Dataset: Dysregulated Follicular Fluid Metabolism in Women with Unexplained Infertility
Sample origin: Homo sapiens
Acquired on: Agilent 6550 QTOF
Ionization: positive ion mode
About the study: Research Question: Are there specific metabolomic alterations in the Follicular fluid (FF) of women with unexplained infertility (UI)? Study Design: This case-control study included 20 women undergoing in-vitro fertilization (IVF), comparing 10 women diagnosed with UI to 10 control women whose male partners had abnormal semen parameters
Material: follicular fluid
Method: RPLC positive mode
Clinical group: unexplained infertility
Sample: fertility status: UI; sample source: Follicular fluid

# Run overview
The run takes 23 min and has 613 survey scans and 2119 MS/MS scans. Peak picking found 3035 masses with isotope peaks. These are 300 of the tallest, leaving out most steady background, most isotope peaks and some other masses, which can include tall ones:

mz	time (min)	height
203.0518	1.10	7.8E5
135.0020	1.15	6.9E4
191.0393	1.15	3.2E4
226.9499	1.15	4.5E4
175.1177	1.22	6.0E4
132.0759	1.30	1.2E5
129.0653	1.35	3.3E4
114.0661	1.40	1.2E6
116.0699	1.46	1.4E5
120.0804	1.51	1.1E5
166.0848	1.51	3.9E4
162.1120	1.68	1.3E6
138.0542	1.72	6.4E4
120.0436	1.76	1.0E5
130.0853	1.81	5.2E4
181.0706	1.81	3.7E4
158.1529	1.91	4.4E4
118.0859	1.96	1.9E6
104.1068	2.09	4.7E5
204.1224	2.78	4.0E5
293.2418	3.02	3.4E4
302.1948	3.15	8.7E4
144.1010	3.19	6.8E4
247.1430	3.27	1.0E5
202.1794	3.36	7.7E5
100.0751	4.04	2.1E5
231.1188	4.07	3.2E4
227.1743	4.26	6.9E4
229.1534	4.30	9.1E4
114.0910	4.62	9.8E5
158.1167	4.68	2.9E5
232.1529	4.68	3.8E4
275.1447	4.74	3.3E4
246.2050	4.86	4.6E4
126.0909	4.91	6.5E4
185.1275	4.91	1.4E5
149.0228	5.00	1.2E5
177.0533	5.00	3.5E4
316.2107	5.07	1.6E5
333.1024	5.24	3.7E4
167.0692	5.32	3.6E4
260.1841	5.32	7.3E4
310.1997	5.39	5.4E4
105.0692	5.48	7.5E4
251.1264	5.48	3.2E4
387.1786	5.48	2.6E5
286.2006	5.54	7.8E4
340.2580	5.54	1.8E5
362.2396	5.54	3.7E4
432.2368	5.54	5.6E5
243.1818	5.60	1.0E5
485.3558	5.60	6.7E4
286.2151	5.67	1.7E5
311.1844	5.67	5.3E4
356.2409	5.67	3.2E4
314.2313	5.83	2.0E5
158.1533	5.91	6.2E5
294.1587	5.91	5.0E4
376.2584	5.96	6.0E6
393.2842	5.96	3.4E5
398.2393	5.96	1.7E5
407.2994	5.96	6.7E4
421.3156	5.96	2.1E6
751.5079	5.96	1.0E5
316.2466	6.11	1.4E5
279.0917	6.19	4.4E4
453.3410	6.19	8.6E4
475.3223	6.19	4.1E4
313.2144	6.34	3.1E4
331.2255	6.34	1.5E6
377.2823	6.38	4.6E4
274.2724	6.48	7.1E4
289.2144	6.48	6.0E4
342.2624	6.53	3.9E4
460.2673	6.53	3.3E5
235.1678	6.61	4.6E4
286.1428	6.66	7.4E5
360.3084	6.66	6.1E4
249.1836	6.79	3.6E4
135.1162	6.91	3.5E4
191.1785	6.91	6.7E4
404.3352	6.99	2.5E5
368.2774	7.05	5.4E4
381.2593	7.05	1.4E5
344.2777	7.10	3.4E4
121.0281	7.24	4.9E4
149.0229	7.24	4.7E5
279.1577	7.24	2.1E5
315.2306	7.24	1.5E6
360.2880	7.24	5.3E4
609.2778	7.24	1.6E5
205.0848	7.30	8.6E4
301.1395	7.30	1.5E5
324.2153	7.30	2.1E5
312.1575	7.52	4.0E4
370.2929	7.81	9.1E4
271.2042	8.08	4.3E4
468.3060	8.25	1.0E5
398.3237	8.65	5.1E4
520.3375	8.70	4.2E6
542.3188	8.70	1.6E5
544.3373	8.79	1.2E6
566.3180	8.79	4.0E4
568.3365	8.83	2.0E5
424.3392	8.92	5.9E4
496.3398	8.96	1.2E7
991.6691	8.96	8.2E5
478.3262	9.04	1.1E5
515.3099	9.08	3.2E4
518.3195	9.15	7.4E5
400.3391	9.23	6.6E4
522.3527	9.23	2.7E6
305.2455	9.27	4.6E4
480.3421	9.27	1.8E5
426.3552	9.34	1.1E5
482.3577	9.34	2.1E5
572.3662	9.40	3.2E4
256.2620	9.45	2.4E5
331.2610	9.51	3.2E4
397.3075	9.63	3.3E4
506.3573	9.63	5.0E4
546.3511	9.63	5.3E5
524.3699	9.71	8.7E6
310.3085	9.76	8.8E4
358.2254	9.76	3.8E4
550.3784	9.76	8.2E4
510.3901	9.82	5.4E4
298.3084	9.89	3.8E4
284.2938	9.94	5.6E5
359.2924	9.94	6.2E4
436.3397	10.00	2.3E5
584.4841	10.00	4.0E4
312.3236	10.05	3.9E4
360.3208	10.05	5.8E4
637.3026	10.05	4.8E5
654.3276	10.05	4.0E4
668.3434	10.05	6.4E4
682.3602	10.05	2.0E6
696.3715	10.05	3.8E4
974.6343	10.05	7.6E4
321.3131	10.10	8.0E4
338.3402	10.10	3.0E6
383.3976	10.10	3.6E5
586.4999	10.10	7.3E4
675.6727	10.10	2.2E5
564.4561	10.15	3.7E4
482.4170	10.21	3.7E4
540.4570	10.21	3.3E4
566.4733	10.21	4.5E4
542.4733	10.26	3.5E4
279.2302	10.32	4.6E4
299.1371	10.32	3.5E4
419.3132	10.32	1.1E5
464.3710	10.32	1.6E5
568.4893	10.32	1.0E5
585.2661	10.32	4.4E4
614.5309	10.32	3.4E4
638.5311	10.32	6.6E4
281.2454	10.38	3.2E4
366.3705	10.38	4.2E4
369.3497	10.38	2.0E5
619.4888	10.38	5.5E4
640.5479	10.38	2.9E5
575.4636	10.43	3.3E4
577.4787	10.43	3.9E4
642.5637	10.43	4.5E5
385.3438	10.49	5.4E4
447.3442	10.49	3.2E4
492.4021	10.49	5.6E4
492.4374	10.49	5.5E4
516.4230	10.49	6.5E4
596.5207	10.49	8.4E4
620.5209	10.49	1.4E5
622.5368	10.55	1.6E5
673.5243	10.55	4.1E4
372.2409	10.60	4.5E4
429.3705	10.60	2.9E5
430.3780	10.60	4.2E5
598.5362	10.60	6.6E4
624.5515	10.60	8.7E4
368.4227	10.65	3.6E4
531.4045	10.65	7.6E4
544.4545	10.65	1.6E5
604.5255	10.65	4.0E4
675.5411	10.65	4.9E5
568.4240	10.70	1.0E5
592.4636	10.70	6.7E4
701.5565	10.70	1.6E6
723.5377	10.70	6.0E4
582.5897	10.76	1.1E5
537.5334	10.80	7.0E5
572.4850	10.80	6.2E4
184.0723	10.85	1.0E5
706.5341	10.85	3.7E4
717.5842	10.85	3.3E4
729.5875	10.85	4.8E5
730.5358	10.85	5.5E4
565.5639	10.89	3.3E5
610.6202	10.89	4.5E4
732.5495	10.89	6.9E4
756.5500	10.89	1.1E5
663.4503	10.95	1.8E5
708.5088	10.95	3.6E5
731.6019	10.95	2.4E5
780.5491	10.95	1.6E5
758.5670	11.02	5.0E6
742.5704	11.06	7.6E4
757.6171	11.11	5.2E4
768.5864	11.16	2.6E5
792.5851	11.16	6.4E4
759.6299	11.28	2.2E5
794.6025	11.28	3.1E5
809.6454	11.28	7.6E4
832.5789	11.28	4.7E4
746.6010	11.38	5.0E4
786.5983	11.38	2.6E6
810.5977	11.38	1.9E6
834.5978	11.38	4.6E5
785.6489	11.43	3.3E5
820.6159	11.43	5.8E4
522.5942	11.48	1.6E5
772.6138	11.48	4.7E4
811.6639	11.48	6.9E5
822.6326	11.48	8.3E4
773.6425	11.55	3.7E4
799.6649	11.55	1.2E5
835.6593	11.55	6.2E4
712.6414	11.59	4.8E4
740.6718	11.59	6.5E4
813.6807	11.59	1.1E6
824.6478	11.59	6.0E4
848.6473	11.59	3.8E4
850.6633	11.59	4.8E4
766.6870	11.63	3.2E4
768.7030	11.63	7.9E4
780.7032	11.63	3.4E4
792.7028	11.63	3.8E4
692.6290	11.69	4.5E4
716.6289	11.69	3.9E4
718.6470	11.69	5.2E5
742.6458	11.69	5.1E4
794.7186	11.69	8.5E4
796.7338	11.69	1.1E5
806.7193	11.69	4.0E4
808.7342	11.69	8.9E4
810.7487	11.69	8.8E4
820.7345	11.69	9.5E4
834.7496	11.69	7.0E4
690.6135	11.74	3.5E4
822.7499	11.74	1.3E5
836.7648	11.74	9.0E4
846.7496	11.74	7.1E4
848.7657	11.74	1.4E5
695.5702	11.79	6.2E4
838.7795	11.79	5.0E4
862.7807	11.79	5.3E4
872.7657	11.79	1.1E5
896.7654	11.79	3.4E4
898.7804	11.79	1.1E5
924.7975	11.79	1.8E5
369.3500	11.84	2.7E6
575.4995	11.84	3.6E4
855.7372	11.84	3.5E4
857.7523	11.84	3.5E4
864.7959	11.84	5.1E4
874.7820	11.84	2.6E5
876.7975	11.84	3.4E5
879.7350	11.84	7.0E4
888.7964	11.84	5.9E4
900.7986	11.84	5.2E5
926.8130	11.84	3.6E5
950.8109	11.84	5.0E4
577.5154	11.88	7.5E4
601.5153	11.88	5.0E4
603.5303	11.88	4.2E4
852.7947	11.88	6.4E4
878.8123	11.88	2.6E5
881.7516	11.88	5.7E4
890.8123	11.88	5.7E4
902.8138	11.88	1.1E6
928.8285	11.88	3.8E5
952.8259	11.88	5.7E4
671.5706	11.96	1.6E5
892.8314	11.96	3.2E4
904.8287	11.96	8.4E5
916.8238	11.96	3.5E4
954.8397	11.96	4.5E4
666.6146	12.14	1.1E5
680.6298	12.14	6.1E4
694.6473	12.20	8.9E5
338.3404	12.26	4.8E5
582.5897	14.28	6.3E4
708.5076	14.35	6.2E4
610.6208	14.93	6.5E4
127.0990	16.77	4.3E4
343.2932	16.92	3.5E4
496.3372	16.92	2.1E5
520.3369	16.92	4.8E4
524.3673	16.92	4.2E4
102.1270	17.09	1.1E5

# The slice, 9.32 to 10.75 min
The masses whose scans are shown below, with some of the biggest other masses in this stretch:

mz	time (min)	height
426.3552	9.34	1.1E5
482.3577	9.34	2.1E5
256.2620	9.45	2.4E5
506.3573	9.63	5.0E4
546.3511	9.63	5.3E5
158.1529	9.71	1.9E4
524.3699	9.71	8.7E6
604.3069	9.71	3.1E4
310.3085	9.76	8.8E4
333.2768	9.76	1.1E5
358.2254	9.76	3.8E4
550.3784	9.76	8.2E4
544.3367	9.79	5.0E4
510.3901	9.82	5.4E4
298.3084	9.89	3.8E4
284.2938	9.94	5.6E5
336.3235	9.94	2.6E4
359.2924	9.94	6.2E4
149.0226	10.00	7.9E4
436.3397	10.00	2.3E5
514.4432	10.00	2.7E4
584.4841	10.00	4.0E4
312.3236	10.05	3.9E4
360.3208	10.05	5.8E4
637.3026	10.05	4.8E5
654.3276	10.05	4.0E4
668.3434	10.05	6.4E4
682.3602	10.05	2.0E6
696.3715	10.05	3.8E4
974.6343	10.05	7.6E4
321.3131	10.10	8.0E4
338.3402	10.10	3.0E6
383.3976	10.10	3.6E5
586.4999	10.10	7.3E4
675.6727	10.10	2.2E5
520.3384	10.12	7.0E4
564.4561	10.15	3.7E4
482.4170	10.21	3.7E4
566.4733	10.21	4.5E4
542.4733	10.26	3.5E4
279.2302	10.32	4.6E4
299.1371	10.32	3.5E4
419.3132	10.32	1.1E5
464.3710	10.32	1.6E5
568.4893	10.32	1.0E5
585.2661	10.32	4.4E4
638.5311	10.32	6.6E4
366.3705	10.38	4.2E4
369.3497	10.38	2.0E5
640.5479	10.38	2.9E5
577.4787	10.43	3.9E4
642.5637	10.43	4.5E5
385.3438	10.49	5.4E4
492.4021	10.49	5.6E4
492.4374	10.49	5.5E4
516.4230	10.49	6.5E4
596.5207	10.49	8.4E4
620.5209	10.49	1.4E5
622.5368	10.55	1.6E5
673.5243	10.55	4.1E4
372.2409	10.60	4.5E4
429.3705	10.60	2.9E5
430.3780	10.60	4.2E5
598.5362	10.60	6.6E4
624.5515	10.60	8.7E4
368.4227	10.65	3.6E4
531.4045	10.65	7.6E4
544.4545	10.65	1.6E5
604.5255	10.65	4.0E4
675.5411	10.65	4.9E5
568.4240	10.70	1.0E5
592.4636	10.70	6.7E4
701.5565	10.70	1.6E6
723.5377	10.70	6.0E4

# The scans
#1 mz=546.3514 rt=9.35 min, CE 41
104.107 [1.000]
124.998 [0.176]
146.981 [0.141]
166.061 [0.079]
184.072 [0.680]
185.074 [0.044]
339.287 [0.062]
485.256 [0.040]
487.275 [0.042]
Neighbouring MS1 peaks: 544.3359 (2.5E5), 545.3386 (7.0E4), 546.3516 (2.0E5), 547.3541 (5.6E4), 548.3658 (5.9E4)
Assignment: Ion formula probably C26H54NNaO7P+. Likely class: Glycerophospholipids.
Fragment ions: 104.107 C5H14NO+ | 146.981 C2H5NaO4P+ | 339.287 C21H39O3+ | 487.275 C23H45NaO7P+ loss of C3H9N

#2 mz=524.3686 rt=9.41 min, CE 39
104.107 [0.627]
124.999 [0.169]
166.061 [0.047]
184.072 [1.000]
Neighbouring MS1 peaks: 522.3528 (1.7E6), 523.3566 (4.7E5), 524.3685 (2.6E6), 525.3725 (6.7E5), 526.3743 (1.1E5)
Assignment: Elutes with scan 1, and the two masses fit one molecule, C26H54NO7P, as [M+Na]+ there and [M+H]+ here. lysophosphatidylcholine; LPC 18:0; C26H54NO7P; [M+H]+. The spectrum gives chain length, not branching or attachment site.
Fragment ions: 104.107 C5H14NO+ | 124.999 C2H6O4P+ | 166.061 C5H13NO3P+ | 184.072 C5H15NO4P+

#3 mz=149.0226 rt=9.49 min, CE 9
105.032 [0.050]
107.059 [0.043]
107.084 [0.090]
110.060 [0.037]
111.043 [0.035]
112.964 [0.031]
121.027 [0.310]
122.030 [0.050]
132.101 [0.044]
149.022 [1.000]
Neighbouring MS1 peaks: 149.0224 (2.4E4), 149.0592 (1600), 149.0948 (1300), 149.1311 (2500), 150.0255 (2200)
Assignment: The ion is C8H5O3+. Likely class: Benzofurans.
Fragment ions: 105.032 C7H5O+ loss of CO2 | 121.027 C7H5O2+ loss of CO | 149.022 precursor

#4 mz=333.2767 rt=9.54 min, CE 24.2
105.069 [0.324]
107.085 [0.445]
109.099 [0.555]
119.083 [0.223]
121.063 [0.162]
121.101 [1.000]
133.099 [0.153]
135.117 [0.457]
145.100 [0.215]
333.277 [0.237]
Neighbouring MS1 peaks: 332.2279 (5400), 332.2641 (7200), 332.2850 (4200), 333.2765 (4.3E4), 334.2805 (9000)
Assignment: Likely the lipid FA 22:4 (C22H36O2, [M+H]+). This scan alone may not settle the call.
Fragment ions: 105.069 C8H9+ | 107.085 C8H11+ | 121.101 C9H13+ | 133.099 C10H13+ | 145.100 C11H13+ loss of C11H24O2 | 333.277 precursor

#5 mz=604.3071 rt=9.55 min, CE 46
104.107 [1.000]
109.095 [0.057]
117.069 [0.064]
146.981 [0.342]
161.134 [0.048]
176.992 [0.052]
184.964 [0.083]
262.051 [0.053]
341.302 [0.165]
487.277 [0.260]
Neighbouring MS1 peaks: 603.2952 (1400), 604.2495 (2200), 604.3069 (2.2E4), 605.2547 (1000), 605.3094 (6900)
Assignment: Fragments with one fitting formula: 117.069 C9H9+, 104.107 C5H14NO+. Commonly read as 104.107 (choline), though other structures fit. Formula: undetermined. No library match.

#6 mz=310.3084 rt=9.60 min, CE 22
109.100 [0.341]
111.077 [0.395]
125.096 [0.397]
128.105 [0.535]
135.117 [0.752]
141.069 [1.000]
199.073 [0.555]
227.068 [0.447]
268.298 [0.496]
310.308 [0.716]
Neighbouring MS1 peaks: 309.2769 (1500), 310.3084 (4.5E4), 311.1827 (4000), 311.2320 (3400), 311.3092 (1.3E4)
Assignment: Losses from the precursor: C2H2O to 268.298. Fragments with one fitting formula: 109.100 C8H13+. Formula: undetermined. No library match.

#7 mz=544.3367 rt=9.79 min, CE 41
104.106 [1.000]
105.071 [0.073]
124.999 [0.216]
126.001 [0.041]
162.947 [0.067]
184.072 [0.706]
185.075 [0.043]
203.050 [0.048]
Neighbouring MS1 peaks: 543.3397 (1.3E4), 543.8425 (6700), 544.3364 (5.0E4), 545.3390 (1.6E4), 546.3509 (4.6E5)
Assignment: [M+Na]+ of LPC 18:1, C26H52NO7P. Another ion of the same compound would help confirm this.
Fragment ions: 104.106 C5H14NO+

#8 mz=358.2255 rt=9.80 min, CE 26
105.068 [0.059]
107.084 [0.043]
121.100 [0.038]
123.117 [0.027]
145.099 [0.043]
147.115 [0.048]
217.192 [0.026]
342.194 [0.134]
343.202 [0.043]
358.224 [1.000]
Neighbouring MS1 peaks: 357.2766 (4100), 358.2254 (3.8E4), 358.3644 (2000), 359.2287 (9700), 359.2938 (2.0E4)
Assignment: Fragments with one fitting formula: 121.100 C9H13+. Formula: undetermined. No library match.

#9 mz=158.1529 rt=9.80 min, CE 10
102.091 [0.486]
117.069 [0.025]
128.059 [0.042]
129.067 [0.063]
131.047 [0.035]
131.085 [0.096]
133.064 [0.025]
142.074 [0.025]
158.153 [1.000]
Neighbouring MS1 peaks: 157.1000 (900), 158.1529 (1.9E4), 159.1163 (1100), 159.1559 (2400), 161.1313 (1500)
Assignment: Losses from the precursor: C4H8 to 102.091. Fragments with one fitting formula: 102.091 C5H12NO+. Ranked ion formulas (unconfirmed): C9H20NO+ 0.21. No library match.

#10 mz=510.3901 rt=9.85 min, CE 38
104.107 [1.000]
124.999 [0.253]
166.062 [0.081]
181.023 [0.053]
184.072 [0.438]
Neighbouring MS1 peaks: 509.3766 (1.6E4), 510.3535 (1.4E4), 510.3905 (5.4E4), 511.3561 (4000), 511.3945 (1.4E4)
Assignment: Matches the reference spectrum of LPC O-18:0: C26H56NO6P, ion [M+H]+. Belongs to ether lysophosphatidylcholine.
Fragment ions: 104.107 C5H14NO+ | 124.999 C2H6O4P+ | 184.072 C5H15NO4P+

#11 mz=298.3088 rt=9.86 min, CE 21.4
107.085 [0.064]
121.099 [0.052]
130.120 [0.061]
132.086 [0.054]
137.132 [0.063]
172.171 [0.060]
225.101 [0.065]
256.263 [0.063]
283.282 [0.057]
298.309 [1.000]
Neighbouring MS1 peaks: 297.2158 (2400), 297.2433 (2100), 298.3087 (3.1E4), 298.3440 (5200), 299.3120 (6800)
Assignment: Ion formula probably C19H40NO+.

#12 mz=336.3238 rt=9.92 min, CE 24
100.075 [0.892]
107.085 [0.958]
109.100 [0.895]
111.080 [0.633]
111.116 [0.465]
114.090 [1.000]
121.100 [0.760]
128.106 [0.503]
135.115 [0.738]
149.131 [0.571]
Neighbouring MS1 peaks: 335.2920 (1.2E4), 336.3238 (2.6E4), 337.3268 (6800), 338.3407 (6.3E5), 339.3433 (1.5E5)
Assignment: Ion formula probably C22H42NO+.
Fragment ions: 100.075 C5H10NO+ | 107.085 C8H11+ | 109.100 C8H13+ | 111.080 C7H11O+ | 111.116 C8H15+ | 114.090 C6H12NO+ | 121.100 C9H13+ | 128.106 C7H14NO+ | 135.115 C10H15+ | 149.131 C11H17+ loss of C11H25NO

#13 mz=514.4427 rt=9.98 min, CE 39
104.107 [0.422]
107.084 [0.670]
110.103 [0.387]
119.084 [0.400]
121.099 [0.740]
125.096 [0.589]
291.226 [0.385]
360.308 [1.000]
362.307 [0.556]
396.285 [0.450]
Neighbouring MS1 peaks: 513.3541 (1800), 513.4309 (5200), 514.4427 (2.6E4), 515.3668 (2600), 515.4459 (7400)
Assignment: Fragments with one fitting formula: 125.096 C8H13O+. Formula: undetermined. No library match.

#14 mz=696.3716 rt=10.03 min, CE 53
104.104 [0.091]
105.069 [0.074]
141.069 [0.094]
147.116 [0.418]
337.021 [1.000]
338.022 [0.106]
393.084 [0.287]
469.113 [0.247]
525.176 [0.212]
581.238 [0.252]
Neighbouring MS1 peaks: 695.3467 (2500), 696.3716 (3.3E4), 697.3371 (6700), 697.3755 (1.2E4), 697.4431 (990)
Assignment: Best formula C38H46FN9O3 as [M+H]+; not identified further.
Fragment ions: 105.069 C8H9+ | 141.069 C11H9+ | 393.084 C17H10FN8O3+ | 469.113 C23H14FN8O3+ | 525.176 C27H22FN8O3+ loss of C11H25N | 581.238 C31H30FN8O3+ loss of C7H17N

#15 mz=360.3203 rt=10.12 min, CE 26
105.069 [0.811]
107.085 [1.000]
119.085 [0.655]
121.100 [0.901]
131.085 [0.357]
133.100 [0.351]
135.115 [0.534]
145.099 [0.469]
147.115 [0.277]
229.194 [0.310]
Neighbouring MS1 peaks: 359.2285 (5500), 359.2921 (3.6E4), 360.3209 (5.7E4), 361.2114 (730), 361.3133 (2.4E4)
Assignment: A weak lead: FA 22:1 amide, C22H43NO, [M+Na]+. Another ion of the same compound would help confirm this.
Fragment ions: 105.069 C8H9+ | 107.085 C8H11+ | 119.085 C9H11+ | 121.100 C9H13+ | 133.100 C10H13+ | 147.115 C11H15+

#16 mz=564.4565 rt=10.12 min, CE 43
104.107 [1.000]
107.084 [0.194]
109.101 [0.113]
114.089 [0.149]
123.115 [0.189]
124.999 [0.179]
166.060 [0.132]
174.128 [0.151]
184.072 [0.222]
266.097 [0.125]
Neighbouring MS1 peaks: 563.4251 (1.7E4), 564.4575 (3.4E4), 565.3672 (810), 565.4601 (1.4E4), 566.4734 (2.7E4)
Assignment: Fragments with one fitting formula: 109.101 C8H13+. Formula: undetermined. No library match.

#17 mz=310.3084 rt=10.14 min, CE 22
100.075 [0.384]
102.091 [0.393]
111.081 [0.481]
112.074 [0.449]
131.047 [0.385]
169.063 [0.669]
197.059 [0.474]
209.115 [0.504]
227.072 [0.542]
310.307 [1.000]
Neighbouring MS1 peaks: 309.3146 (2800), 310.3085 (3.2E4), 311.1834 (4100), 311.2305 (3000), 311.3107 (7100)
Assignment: Fragments with one fitting formula: 102.091 C5H12NO+, 100.075 C5H10NO+. Formula: undetermined. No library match.

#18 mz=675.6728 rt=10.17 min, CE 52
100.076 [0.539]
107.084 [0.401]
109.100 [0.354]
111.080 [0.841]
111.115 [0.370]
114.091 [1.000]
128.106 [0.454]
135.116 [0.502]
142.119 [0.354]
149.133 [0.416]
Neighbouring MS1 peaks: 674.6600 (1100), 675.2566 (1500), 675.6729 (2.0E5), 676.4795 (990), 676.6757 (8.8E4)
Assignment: Comes out with scan 15, and together they fit one molecule, C22H43NO, as [M+Na]+ there and [2M+H]+ here. A weak lead: FA 22:1 amide, C22H43NO, [2M+H]+. Another ion of the same compound would help confirm this.
Fragment ions: 107.084 C8H11+ | 109.100 C8H13+ | 111.080 C7H11O+ | 114.091 C6H12NO+ | 128.106 C7H14NO+ | 135.116 C10H15+

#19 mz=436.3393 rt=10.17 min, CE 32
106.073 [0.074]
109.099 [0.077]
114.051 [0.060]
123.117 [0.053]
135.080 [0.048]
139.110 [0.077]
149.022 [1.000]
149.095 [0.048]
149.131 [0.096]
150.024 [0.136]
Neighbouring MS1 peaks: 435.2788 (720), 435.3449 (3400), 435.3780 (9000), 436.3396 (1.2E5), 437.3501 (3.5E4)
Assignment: Ion formula probably C26H46NO4+. Likely class: Benzene and substituted derivatives.
Fragment ions: 135.080 C9H11O+ | 149.022 C8H5O3+ | 149.095 C10H13O+

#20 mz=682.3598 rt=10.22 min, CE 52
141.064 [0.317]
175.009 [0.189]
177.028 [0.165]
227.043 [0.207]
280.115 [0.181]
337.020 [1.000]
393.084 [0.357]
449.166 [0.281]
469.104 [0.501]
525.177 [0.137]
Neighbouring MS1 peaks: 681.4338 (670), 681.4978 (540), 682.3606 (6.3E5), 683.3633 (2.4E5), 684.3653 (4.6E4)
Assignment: Formula: undetermined. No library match.

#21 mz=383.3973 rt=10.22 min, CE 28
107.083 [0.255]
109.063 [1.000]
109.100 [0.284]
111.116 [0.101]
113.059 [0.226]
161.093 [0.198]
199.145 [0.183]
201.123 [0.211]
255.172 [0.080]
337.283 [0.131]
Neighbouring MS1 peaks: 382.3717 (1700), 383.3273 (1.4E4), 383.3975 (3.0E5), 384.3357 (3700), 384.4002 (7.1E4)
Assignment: Fragments with one fitting formula: 113.059 C6H9O2+, 111.116 C8H15+, 109.100 C8H13+. Formula: undetermined. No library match.

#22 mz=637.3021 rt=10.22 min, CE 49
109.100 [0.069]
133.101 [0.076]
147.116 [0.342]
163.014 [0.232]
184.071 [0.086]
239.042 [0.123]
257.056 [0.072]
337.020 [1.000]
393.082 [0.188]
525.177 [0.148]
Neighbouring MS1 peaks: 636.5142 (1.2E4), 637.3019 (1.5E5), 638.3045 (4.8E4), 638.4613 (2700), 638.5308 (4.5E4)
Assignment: Ion formula probably C33H51O8P2+.
Structure candidates for C33H50O8P2 [M+H]+, most likely first: CC(C)(C)c1ccc(OP2(=O)OCC3(CO2)COP(=O)(Oc2ccc(C(C)(C)C)cc2C(C)(C)C)OC3)c(C(C)(C)C)c1 0.29 | CC(C)(C)c1cccc(C(C)(C)C)c1OP1(=O)OCC2(CO1)COP(=O)(Oc1c(C(C)(C)C)cccc1C(C)(C)C)OC2 (in silico) 0.07 | something else 0.64
Fragment ions: 109.100 C8H13+ | 133.101 C10H13+ | 147.116 C11H15+ | 163.014 C5H8O4P+ | 257.056 C11H14O5P+ | 337.020 C11H15O8P2+ | 525.177 C25H35O8P2+ loss of C8H16

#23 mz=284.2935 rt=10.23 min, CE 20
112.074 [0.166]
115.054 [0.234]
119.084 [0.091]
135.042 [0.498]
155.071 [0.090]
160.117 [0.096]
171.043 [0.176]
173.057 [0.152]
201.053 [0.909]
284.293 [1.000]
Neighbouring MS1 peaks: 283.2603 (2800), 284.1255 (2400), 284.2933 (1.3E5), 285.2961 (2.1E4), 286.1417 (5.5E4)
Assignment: Formula: undetermined. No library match.

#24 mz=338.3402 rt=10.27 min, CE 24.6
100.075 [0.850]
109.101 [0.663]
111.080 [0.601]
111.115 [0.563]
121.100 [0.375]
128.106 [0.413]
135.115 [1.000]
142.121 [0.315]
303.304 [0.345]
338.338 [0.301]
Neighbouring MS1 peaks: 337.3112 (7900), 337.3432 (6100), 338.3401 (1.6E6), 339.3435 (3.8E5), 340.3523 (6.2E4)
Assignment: The ion is C22H44NO+. Likely class: Fatty Acyls.
Fragment ions: 100.075 C5H10NO+ | 109.101 C8H13+ | 111.080 C7H11O+ | 111.115 C8H15+ | 121.100 C9H13+ | 128.106 C7H14NO+ | 142.121 C8H16NO+ loss of C14H28 | 338.338 precursor

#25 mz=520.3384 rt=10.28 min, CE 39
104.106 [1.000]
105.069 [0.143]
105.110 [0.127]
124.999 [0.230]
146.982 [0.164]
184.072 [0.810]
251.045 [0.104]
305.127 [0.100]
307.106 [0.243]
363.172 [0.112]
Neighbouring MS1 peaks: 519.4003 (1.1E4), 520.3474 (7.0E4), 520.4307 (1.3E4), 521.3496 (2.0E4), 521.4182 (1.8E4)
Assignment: Likely formula C26H50NO7P ([M+H]+, ion C26H51NO7P+). Likely class: Glycerophospholipids.
Fragment ions: 104.106 C5H14NO+ | 105.069 C8H9+ | 124.999 C2H6O4P+ | 184.072 C5H15NO4P+ | 251.045 C12H12O4P+

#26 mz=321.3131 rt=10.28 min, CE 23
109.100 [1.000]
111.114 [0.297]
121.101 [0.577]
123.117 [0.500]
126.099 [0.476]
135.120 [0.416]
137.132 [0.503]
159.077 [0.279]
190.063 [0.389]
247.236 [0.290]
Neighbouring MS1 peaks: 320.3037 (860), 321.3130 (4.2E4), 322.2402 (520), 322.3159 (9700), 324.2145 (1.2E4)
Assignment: Comes out with scan 24, and the two masses fit one molecule, C22H43NO, as [M+H]+ there and [M+H-NH3]+ here. That would make the ion C22H41O+.

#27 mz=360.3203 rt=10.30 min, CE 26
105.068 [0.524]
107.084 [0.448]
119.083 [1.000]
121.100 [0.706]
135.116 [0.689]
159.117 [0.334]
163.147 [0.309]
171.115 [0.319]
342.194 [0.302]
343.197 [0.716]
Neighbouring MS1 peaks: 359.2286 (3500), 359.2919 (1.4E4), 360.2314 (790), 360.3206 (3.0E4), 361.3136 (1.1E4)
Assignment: Comes out with scan 24, and together they fit one molecule, C22H43NO, as [M+H]+ there and [M+Na]+ here. So this ion is probably C22H43NNaO+.

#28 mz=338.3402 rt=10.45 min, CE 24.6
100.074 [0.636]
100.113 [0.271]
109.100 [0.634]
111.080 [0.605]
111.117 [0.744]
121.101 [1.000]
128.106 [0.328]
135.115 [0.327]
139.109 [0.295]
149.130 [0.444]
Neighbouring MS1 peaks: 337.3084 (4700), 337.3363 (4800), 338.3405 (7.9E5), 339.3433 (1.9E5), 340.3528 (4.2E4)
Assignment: Likely formula C22H43NO ([M+H]+, ion C22H44NO+). Likely class: Fatty Acyls.
Fragment ions: 109.100 C8H13+ | 111.080 C7H11O+ | 111.117 C8H15+ | 121.101 C9H13+ | 128.106 C7H14NO+ | 135.115 C10H15+

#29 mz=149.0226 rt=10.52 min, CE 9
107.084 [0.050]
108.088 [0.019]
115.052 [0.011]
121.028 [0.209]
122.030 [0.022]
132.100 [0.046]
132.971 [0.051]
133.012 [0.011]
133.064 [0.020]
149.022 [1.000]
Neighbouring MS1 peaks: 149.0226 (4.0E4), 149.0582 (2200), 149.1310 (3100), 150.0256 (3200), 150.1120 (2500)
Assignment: This mass peaks at the same time as that of scan 19, which has this ion among its fragments, so it may be a piece formed before the scan. Without that clue: Ion formula probably C8H5O3+. May be an in-source fragment.
Fragment ions: 121.028 C7H5O2+ loss of CO | 149.022 precursor

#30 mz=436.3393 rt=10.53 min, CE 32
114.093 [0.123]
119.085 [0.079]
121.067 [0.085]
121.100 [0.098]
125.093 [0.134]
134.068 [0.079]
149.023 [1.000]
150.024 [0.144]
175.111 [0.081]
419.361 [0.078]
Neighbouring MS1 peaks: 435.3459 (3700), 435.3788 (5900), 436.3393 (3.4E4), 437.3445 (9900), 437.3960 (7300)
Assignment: Ion formula probably C26H46NO4+. Likely class: Benzene and substituted derivatives.
Fragment ions: 119.085 C9H11+ | 121.100 C9H13+ | 149.023 C8H5O3+ | 175.111 C12H15O+

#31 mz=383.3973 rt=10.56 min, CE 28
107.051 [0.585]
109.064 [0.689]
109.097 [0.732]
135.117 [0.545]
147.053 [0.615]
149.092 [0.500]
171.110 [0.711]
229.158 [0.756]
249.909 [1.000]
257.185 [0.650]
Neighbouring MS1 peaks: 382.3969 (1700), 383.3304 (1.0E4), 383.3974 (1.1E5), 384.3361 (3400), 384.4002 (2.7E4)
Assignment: Fragments with one fitting formula: 149.092 C5H13N2O3+, 135.117 C10H15+, 109.064 C7H9O+. Formula: undetermined. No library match.

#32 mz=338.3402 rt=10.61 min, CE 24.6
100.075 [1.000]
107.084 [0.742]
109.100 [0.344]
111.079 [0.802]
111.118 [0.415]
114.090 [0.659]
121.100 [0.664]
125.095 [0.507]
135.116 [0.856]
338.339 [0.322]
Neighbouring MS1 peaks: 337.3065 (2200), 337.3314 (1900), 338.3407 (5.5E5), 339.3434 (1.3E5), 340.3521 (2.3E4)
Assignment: Likely formula C22H43NO ([M+H]+, ion C22H44NO+). Likely class: Fatty Acyls. This scan alone may not settle the call.
Fragment ions: 100.075 C5H10NO+ | 109.100 C8H13+ | 111.079 C7H11O+ | 114.090 C6H12NO+ | 121.100 C9H13+ | 125.095 C8H13O+ | 135.116 C10H15+ | 338.339 precursor

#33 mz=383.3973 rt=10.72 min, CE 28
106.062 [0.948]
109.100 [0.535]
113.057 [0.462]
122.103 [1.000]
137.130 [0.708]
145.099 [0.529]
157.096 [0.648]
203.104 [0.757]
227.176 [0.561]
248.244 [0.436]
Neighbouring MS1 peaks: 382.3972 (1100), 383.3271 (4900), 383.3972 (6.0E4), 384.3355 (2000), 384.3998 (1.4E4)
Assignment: Fragments with one fitting formula: 157.096 C7H13N2O2+, 109.100 C8H13+. Formula: undetermined. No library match.

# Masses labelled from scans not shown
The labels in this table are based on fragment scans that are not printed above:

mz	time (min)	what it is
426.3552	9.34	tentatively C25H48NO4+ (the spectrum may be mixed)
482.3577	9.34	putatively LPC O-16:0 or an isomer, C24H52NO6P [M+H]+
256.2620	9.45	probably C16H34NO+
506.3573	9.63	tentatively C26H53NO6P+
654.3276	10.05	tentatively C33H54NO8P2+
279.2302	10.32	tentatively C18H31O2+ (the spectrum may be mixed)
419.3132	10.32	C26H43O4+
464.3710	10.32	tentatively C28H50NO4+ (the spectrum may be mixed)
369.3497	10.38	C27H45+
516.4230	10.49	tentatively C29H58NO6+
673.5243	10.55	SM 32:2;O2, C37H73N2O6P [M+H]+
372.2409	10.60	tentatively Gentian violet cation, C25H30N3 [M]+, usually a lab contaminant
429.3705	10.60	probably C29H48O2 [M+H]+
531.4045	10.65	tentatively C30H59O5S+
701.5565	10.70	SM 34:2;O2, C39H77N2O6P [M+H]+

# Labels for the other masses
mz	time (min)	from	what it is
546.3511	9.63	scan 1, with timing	probably [M+Na]+ of the molecule that gives 524.3699 (LPC 18:0)
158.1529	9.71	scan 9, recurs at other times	unknown (perhaps background, or a peak's tail)
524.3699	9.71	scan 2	LPC 18:0, C26H54NO7P [M+H]+
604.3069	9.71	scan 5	unknown
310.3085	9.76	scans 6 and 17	unknown
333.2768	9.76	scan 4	likely FA 22:4, C22H36O2 [M+H]+
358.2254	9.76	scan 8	unknown
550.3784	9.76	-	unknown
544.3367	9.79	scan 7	likely LPC 18:1, C26H52NO7P [M+Na]+
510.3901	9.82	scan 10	putatively LPC O-18:0, C26H56NO6P [M+H]+
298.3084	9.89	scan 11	tentatively C19H40NO+
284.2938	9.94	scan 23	unknown
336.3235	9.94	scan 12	tentatively C22H42NO+
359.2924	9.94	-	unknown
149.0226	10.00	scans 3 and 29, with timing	C8H5O3+, probably an in-source fragment of the molecule that gives 436.3397 (tentatively C26H46NO4+)
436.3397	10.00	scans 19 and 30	tentatively C26H46NO4+
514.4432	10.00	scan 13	unknown
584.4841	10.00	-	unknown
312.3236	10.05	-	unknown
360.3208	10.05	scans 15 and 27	tentatively FA 22:1 amide, C22H43NO [M+Na]+, usually a lab contaminant
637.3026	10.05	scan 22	tentatively C33H51O8P2+
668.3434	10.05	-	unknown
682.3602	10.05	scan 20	unknown
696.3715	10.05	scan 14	probably C38H46FN9O3 [M+H]+
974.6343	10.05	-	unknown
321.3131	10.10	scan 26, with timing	probably [M+H-NH3]+ of the molecule that gives 338.3402 (C22H43NO)
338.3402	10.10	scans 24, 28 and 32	probably C22H43NO [M+H]+
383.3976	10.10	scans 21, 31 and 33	unknown
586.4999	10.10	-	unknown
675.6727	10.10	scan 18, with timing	probably [2M+H]+ of the molecule that gives 360.3208 (tentatively FA 22:1 amide), usually a lab contaminant
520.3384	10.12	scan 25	probably C26H50NO7P [M+H]+
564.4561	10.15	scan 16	unknown
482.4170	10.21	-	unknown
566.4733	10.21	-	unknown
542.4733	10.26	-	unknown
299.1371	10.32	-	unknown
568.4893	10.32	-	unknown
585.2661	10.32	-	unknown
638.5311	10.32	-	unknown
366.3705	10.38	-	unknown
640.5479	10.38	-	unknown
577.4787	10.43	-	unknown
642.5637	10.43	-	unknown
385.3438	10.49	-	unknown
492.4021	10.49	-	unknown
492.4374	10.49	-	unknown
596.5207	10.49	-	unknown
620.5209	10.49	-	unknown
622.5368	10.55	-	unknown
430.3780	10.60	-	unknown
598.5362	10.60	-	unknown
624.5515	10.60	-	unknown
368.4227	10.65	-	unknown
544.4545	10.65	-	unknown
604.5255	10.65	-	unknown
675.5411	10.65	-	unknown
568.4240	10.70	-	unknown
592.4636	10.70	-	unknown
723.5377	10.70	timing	probably [M+Na]+ of the molecule that gives 701.5565 (SM 34:2;O2)

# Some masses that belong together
- At 9.71 min, 2 masses probably come from one molecule, LPC 18:0 (C26H54NO7P): 524.3699 [M+H]+ and 546.3511 [M+Na]+.
- At 10.05 min, 2 masses probably come from one molecule, tentatively FA 22:1 amide (C22H43NO), usually a lab contaminant: 360.3208 [M+Na]+ and 675.6727 [2M+H]+.
- At 10.10 min, 2 masses probably come from one molecule, C22H43NO: 338.3402 [M+H]+ and 321.3131 [M+H-NH3]+.
- At 10.70 min, 2 masses probably come from one molecule, SM 34:2;O2 (C39H77N2O6P): 701.5565 [M+H]+ and 723.5377 [M+Na]+.